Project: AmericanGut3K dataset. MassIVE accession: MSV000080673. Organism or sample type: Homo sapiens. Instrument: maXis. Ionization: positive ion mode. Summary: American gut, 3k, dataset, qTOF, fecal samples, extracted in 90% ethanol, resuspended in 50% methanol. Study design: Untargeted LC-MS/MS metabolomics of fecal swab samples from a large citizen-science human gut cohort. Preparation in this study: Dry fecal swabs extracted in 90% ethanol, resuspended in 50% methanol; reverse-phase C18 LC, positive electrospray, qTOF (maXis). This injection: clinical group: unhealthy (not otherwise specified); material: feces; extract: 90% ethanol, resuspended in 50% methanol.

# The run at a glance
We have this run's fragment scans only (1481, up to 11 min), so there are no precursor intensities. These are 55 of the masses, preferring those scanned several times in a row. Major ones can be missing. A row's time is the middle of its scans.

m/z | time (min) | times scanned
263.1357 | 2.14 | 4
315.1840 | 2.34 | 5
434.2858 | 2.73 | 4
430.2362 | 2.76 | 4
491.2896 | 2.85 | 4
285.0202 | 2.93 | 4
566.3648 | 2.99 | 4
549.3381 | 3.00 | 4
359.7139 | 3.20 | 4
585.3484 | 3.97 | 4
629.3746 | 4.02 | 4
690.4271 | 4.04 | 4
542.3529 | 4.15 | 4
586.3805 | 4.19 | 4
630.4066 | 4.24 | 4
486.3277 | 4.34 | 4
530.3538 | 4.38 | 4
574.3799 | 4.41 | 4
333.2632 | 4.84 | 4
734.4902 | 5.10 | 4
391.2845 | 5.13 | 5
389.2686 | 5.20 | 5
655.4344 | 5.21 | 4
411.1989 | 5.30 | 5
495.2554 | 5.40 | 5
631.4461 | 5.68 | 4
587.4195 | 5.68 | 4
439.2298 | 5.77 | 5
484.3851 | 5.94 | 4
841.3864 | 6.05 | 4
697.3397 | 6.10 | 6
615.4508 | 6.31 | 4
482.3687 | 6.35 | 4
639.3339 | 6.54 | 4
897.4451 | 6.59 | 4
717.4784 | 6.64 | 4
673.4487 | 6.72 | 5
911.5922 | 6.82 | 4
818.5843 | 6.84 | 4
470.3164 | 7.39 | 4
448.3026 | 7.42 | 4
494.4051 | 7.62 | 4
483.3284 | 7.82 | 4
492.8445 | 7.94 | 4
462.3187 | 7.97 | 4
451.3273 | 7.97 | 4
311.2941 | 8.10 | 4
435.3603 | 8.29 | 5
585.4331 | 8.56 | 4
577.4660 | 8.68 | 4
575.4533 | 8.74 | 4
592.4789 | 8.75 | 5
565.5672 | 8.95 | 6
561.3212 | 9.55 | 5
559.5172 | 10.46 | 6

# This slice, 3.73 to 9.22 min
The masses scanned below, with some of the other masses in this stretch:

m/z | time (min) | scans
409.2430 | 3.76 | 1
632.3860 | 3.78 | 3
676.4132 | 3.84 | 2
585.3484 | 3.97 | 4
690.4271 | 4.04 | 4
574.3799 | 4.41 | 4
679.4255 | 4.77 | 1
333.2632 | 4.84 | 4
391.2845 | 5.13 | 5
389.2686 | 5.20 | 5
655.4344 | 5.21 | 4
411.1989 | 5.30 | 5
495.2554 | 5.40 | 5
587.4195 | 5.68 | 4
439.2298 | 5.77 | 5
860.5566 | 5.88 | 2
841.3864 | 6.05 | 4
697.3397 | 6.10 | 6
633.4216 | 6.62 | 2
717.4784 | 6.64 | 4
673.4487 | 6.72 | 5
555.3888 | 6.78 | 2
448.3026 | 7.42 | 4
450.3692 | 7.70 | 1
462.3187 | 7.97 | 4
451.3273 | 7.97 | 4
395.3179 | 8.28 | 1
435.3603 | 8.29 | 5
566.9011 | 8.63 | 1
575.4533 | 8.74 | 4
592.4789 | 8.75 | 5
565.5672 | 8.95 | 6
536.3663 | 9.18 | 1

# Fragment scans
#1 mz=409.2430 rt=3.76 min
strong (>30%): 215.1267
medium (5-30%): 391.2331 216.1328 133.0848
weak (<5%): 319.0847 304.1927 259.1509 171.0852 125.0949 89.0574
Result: Likely formula C19H36O9 ([M+H]+, ion C19H37O9+). This scan alone may not settle the call. Estimated probability 0.83.
Assigned peaks:
- 391.2331 C19H35O8+ (H2O lost)
- 215.1267 C11H19O4+
Possible structures for C19H36O9 [M+H]+ (probability):
- O=C(O)CCCCCCCC(=O)OCCOCCOCCOCCOCCO (in silico), p=16%
- other, p=84%

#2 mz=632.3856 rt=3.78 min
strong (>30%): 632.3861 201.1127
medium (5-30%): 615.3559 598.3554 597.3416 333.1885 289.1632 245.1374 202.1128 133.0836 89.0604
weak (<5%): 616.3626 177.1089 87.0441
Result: Likely formula C28H54O14 ([M+NH4]+, ion C28H58NO14+). This scan alone may not settle the call. Estimated probability 0.91.
Assigned peaks:
- 632.3861 C28H58NO14+ (precursor)
- 615.3559 C28H55O14+ (NH3 lost)
- 333.1885 C16H29O7+
- 289.1632 C14H25O6+
- 245.1374 C12H21O5+
- 201.1127 C10H17O4+
- 89.0604 C4H9O2+
- 87.0441 C4H7O2+
Possible structures for C28H54O14 [M+NH4]+ (probability):
- O=C(CCCCCCC(=O)OCCOCCOCCOCCOCCO)OCCOCCOCCOCCOCCO (in silico), p=12%
- O=C(O)CCCCCCC(=O)OCCOCCOCCOCCOCCOCCOCCOCCOCCOCCO (in silico), p=5%
- other, p=83%

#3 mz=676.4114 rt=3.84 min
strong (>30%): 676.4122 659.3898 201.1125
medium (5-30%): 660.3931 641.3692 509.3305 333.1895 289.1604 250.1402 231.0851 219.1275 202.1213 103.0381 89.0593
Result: Fragments with one fitting formula: 103.0381 C4H7O3+, 89.0593 C4H9O2+.

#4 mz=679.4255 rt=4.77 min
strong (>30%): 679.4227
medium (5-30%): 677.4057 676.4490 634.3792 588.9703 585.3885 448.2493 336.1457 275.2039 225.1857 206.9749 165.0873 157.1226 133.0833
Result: Fragments with one fitting formula: 157.1226 C9H17O2+.

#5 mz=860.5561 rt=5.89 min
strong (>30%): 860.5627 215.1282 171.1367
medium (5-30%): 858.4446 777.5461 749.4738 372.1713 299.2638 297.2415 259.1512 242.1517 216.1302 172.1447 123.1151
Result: No annotation.

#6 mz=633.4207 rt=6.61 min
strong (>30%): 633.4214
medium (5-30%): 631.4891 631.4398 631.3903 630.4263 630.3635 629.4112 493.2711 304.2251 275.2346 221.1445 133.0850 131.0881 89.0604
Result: Fragments with one fitting formula: 89.0604 C4H9O2+.

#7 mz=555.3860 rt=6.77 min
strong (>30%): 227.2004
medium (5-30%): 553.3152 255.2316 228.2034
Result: Unknown.

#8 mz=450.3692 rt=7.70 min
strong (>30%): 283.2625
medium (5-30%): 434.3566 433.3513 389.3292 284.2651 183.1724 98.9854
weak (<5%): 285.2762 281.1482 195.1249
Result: Formula candidates: C26H48N3O3+, score 0.08.

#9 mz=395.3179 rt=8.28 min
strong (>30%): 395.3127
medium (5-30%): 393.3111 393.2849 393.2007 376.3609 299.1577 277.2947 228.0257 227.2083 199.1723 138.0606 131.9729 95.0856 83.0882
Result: Tentative composition C24H43O4+. This scan alone may not settle the call.

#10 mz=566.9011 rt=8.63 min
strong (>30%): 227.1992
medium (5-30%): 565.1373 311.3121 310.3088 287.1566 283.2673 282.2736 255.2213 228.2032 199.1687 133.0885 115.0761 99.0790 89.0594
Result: Fragments with one fitting formula: 115.0761 C6H11O2+, 89.0594 C4H9O2+.

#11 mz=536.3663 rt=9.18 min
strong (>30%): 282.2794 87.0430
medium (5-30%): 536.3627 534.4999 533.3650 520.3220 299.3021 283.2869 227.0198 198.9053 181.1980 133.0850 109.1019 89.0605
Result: Fragments with one fitting formula: 109.1019 C8H13+, 89.0605 C4H9O2+, 87.0430 C4H7O2+.

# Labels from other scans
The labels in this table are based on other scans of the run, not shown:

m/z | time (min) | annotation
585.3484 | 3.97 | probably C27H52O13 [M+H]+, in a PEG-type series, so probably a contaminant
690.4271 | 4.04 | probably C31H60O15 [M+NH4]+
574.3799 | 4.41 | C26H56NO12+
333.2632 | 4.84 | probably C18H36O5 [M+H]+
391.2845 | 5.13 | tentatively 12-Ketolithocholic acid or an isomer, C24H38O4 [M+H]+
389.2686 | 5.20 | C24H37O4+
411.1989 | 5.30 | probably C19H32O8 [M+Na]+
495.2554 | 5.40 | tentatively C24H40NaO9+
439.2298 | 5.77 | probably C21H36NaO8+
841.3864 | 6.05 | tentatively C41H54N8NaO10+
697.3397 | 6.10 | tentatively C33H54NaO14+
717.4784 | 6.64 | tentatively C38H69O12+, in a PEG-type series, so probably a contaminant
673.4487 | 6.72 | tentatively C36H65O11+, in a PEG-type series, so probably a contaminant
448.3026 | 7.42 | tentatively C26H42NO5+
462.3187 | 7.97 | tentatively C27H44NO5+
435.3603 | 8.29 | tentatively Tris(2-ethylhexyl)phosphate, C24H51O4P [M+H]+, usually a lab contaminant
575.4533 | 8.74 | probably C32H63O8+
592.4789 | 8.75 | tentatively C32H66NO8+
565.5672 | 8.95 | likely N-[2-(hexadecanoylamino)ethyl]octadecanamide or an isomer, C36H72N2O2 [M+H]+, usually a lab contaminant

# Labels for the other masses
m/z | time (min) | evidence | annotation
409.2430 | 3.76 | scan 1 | probably C19H36O9 [M+H]+, in a PEG-type series, so probably a contaminant
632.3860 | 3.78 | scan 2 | probably C28H54O14 [M+NH4]+
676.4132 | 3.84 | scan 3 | unknown
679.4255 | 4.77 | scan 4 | unknown
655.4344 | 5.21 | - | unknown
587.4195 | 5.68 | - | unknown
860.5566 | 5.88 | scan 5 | unknown
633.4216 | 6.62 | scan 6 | unknown
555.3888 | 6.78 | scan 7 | unknown
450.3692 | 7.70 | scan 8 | unknown
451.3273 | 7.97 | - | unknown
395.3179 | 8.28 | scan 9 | tentatively C24H43O4+
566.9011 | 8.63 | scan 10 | unknown
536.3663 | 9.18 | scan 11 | unknown